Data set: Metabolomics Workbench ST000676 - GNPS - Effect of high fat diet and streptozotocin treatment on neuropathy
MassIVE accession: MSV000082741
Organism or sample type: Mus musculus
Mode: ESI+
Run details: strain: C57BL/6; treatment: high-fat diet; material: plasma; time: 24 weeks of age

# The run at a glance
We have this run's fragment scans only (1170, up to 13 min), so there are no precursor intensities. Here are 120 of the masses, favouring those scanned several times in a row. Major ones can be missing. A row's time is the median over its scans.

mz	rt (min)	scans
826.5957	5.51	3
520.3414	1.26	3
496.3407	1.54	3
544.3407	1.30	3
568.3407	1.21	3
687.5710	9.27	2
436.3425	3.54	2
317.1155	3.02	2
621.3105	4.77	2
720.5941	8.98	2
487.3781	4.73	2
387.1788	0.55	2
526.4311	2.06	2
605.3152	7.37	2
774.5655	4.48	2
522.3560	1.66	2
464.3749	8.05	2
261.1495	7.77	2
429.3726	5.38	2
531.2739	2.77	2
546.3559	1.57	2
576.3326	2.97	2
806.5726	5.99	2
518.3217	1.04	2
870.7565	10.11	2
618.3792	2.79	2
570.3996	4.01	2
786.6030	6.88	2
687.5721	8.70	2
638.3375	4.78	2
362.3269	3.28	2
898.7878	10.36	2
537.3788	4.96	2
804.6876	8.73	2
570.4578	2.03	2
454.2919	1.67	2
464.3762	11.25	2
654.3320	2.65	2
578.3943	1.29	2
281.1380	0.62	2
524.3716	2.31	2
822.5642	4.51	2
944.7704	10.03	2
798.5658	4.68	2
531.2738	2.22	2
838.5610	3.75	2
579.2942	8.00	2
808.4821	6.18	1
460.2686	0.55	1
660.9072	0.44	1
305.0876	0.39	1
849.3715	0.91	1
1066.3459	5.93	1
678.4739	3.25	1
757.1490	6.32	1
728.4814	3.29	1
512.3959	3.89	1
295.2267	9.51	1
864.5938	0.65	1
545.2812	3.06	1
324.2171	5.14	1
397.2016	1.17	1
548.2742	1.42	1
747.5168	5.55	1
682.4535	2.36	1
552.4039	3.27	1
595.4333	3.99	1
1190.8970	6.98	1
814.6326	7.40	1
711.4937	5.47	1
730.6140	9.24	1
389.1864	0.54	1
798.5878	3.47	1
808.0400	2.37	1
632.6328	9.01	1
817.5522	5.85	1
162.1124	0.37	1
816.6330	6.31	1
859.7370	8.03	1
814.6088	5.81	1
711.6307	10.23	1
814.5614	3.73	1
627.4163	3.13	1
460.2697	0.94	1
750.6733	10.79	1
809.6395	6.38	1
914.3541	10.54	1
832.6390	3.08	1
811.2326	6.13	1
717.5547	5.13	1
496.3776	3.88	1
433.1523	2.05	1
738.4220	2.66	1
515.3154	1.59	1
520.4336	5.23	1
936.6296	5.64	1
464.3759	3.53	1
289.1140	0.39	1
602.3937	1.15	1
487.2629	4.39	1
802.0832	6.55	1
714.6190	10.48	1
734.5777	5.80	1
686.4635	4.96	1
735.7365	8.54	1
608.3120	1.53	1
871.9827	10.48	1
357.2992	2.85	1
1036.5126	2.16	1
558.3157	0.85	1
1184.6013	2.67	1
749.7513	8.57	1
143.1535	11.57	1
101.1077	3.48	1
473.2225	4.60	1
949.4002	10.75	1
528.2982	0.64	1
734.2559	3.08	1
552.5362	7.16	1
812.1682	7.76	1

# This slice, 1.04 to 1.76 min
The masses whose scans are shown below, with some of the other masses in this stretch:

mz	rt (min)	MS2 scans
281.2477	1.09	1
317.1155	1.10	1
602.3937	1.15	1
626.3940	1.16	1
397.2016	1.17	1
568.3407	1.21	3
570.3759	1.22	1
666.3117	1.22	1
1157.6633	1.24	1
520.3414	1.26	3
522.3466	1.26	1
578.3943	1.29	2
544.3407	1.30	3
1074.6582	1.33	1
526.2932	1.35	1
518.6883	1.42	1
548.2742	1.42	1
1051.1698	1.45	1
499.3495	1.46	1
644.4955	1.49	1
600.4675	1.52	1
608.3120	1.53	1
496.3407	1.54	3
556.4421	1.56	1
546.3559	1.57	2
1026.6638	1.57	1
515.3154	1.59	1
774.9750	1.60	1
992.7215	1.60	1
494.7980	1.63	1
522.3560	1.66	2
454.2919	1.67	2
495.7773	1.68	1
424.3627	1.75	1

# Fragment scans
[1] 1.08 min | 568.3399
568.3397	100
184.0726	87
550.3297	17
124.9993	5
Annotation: Lipid LPC 22:6 (C30H50NO7P, [M+H]+), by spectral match.
Peak formulas, by exact mass:
  568.3397 C30H51NO7P+ precursor
  550.3297 C30H49NO6P+
  184.0726 C5H15NO4P+
  124.9993 C2H6O4P+

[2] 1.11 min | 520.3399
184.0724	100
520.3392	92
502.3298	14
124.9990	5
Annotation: C26H51NO7P+; most likely C26H50NO7P as [M+H]+. No structure assigned. Estimated probability 0.95.
Peak formulas, by exact mass:
  520.3392 C26H51NO7P+ precursor
  502.3298 C26H49NO6P+
  184.0724 C5H15NO4P+
  124.9990 C2H6O4P+

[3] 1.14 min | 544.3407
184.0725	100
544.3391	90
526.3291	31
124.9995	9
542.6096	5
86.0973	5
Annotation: Lipid: LPC 20:4 (C28H50NO7P, [M+H]+).
Peak formulas, by exact mass:
  544.3391 C28H51NO7P+ precursor
  526.3291 C28H49NO6P+
  184.0725 C5H15NO4P+
  124.9995 C2H6O4P+
  86.0973 C5H12N+

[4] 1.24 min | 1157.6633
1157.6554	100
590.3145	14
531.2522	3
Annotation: Tentative composition C60H100N2NaO14P2+. This ion alone may not settle the call.

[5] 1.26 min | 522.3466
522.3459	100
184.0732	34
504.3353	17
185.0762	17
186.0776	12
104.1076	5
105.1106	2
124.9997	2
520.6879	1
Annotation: Tentative composition C26H51NO7P+. What was isolated is the M+2 isotope of that ion.

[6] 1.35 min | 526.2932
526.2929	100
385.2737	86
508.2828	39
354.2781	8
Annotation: lysophosphatidylethanolamine; LPE 22:6; C27H44NO7P; [M+H]+.
Peak formulas, by exact mass:
  526.2929 C27H45NO7P+ precursor
  508.2828 C27H43NO6P+
  385.2737 C25H37O3+

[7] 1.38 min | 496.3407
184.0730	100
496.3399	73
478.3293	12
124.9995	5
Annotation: The ion is C24H51NO7P+. Estimated probability 0.99. Likely class: Glycerophospholipids.
Peak formulas, by exact mass:
  496.3399 C24H51NO7P+ precursor
  478.3293 C24H49NO6P+
  184.0730 C5H15NO4P+
  124.9995 C2H6O4P+

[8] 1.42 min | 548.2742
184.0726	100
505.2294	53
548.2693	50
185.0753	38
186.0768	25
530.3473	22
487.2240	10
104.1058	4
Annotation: Appears at about the same time as scan 6, and together they fit one molecule, C27H44NO7P, as [M+H]+ there and [M+Na]+ here. So this ion is probably C27H44NNaO7P+.
Peak formulas, by exact mass:
  548.2693 C27H44NNaO7P+ precursor
  505.2294 C25H39NaO7P+
  487.2240 C25H37NaO6P+

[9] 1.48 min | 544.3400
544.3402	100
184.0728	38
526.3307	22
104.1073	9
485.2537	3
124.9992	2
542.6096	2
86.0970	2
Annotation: lysophosphatidylcholine; LPC 20:4; C28H50NO7P; [M+H]+.
Peak formulas, by exact mass:
  544.3402 C28H51NO7P+ precursor
  526.3307 C28H49NO6P+
  184.0728 C5H15NO4P+
  124.9992 C2H6O4P+
  104.1073 C5H14NO+
  86.0970 C5H12N+

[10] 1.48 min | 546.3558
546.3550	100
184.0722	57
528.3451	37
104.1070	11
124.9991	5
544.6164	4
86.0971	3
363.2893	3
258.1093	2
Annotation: [M+H]+ of LPC 20:3, C28H52NO7P (rule-based lipid annotation).
Peak formulas, by exact mass:
  546.3550 C28H53NO7P+ precursor
  528.3451 C28H51NO6P+
  363.2893 C23H39O3+
  258.1093 C8H21NO6P+
  184.0722 C5H15NO4P+
  124.9991 C2H6O4P+
  104.1070 C5H14NO+
  86.0971 C5H12N+

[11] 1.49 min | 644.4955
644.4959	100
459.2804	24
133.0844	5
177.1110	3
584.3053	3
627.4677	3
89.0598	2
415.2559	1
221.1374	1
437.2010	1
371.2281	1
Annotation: Tentatively CCCCCCCCCCCCOCCOCCOCCOCCOCCOCCOCCOCCOCCOCCO or a related isomer (C32H66O11, [M+NH4]+). Estimated probability 0.51.
Peak formulas, by exact mass:
  644.4959 C32H70NO11+ precursor
  627.4677 C32H67O11+
  459.2804 C20H43O11+
  371.2281 C16H35O9+
  221.1374 C10H21O5+
  177.1110 C8H17O4+
  89.0598 C4H9O2+
Chance of each structure for C32H66O11 [M+NH4]+:
  CCCCCCCCCCCCOCCOCCOCCOCCOCCOCCOCCOCCOCCOCCO (0.35)
  CCCCCCCCCCC(C)OCCOCCOCCOCCOCCOCCOCCOCCOCCOCCO (in silico) (0.03)
  not listed (0.62)

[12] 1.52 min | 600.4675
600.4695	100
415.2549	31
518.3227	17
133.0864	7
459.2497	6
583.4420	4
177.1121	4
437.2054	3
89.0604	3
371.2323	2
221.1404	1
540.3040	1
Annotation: Tentatively Polidocanol, CCCCCCCCCCCCOCCOCCOCCOCCOCCOCCOCCOCCOCCO or a related isomer (C30H62O10, [M+NH4]+). Estimated probability 0.66.
Peak formulas, by exact mass:
  600.4695 C30H66NO10+ precursor
  583.4420 C30H63O10+
  415.2549 C18H39O10+
  177.1121 C8H17O4+
  133.0864 C6H13O3+
  89.0604 C4H9O2+

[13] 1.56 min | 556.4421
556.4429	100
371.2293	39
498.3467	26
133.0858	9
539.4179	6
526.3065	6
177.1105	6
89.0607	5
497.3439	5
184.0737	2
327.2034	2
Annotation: The ion is C28H62NO9+. This scan alone may not settle the call.

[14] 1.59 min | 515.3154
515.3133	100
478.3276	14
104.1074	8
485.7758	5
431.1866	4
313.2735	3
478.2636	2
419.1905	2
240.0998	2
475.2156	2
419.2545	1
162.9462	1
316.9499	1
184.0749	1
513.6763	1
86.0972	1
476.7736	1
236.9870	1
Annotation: Fragments with one fitting formula: 104.1074 C5H14NO+, 86.0972 C5H12N+.

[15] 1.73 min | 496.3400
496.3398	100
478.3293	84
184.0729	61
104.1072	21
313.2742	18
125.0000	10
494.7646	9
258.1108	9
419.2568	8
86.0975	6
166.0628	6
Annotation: LPC 16:0, C24H50NO7P, [M+H]+; lysophosphatidylcholine by its class-specific fragments.
Peak formulas, by exact mass:
  496.3398 C24H51NO7P+ precursor
  478.3293 C24H49NO6P+
  419.2568 C21H40O6P+
  313.2742 C19H37O3+
  184.0729 C5H15NO4P+
  166.0628 C5H13NO3P+
  125.0000 C2H6O4P+
  104.1072 C5H14NO+

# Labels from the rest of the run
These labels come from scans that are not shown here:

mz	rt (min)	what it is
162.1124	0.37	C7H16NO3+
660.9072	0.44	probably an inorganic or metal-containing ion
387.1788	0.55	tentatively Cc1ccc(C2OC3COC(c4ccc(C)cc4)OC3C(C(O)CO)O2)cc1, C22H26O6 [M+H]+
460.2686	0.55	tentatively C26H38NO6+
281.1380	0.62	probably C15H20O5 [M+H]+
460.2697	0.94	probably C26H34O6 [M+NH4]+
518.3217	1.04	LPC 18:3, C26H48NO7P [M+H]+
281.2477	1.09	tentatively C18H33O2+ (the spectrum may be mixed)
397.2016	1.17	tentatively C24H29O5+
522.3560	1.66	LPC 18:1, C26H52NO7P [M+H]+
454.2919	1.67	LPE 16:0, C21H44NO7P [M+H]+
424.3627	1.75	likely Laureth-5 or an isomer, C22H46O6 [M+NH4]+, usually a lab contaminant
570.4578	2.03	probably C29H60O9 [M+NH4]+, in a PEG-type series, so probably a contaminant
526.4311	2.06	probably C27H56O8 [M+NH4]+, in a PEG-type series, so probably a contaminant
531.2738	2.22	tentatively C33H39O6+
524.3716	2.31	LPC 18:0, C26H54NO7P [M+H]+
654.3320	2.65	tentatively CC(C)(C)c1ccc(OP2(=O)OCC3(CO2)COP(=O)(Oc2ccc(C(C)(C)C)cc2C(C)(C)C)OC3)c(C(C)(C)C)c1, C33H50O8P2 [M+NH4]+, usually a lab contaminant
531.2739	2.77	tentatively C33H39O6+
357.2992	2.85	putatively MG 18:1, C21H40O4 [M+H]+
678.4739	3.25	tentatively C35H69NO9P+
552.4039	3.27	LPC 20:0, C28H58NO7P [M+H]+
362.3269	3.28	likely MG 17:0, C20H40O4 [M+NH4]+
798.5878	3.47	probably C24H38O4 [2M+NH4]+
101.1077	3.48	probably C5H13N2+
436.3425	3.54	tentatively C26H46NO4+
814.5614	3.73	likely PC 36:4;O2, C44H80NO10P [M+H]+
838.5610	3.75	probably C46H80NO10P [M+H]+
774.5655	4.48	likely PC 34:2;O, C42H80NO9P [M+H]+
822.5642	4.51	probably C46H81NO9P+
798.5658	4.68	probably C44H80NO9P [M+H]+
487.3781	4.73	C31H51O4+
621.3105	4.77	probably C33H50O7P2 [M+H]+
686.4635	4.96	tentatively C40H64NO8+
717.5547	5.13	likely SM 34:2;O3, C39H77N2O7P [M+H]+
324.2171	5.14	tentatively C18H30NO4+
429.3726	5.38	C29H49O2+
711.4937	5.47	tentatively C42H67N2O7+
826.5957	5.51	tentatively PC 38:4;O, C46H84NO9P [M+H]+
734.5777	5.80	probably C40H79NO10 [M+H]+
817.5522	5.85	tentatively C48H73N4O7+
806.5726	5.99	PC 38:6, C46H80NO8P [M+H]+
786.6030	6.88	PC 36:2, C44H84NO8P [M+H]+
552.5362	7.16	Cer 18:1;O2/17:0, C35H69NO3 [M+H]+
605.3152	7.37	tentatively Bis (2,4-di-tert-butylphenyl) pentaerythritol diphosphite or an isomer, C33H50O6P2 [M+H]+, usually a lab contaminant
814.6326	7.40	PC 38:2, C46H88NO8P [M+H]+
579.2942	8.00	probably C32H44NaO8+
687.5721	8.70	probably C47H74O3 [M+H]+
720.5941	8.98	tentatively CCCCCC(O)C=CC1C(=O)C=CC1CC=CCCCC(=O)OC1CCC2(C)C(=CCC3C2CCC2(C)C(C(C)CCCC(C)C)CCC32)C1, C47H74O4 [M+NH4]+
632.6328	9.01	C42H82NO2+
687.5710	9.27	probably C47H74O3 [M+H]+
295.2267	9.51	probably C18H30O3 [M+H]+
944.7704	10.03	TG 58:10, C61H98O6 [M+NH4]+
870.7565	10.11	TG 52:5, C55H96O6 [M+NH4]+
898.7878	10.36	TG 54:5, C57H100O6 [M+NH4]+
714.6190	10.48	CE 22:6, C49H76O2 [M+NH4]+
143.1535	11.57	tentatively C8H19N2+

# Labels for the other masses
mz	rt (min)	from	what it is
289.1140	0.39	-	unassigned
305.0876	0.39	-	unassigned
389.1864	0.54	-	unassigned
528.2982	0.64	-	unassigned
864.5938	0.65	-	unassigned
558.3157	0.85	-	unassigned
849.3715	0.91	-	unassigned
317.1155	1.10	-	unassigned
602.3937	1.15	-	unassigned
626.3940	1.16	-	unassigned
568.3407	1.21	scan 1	putatively LPC 22:6, C30H50NO7P [M+H]+
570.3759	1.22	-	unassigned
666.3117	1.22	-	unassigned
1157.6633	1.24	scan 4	tentatively C60H100N2NaO14P2+
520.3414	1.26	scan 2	probably C26H50NO7P [M+H]+
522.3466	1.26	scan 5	perhaps an isotope peak of C26H51NO7P+
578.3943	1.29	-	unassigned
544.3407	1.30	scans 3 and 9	LPC 20:4, C28H50NO7P [M+H]+
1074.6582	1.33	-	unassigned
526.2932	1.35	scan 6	LPE 22:6, C27H44NO7P [M+H]+
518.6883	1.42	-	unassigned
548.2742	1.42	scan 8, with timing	probably [M+Na]+ of the molecule that gives 526.2932 (LPE 22:6)
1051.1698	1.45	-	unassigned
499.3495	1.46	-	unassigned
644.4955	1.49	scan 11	tentatively CCCCCCCCCCCCOCCOCCOCCOCCOCCOCCOCCOCCOCCOCCO or an isomer, C32H66O11 [M+NH4]+, usually a lab contaminant
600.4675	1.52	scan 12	tentatively Polidocanol or an isomer, C30H62O10 [M+NH4]+, usually a lab contaminant
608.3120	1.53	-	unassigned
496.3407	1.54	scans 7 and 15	LPC 16:0, C24H50NO7P [M+H]+
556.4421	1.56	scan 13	probably C28H62NO9+, in a PEG-type series, so probably a contaminant
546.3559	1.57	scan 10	LPC 20:3, C28H52NO7P [M+H]+
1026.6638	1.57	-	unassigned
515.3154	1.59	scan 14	unassigned
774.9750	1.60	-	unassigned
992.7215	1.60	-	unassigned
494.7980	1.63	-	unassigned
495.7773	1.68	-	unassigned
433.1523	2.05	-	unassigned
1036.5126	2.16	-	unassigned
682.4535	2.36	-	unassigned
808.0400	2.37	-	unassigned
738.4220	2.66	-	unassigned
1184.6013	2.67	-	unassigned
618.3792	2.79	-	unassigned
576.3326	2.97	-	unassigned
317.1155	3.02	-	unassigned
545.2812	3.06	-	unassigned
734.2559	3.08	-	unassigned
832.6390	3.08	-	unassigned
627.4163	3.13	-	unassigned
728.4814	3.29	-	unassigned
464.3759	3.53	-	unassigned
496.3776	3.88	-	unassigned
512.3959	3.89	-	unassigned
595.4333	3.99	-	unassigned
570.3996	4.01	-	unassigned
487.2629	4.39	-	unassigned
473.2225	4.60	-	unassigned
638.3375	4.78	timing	probably [M+NH4]+ of the molecule that gives 621.3105 (C33H50O7P2)
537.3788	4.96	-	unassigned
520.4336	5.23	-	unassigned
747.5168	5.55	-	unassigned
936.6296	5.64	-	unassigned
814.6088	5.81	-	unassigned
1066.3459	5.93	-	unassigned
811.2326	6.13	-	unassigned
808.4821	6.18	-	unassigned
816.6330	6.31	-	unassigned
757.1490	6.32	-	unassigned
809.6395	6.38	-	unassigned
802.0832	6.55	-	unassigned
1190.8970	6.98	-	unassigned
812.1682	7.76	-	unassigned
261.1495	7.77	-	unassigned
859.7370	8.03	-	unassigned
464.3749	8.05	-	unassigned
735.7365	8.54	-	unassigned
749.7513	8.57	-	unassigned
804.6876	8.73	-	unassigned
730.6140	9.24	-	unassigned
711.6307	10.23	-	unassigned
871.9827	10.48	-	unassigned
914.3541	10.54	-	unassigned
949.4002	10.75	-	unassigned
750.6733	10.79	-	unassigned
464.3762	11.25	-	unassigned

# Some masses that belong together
- At 1.35 min, 2 masses probably come from one molecule, LPE 22:6 (C27H44NO7P): 526.2932 [M+H]+ and 548.2742 [M+Na]+.
- At 4.77 min, 2 masses probably come from one molecule, C33H50O7P2: 621.3105 [M+H]+ and 638.3375 [M+NH4]+.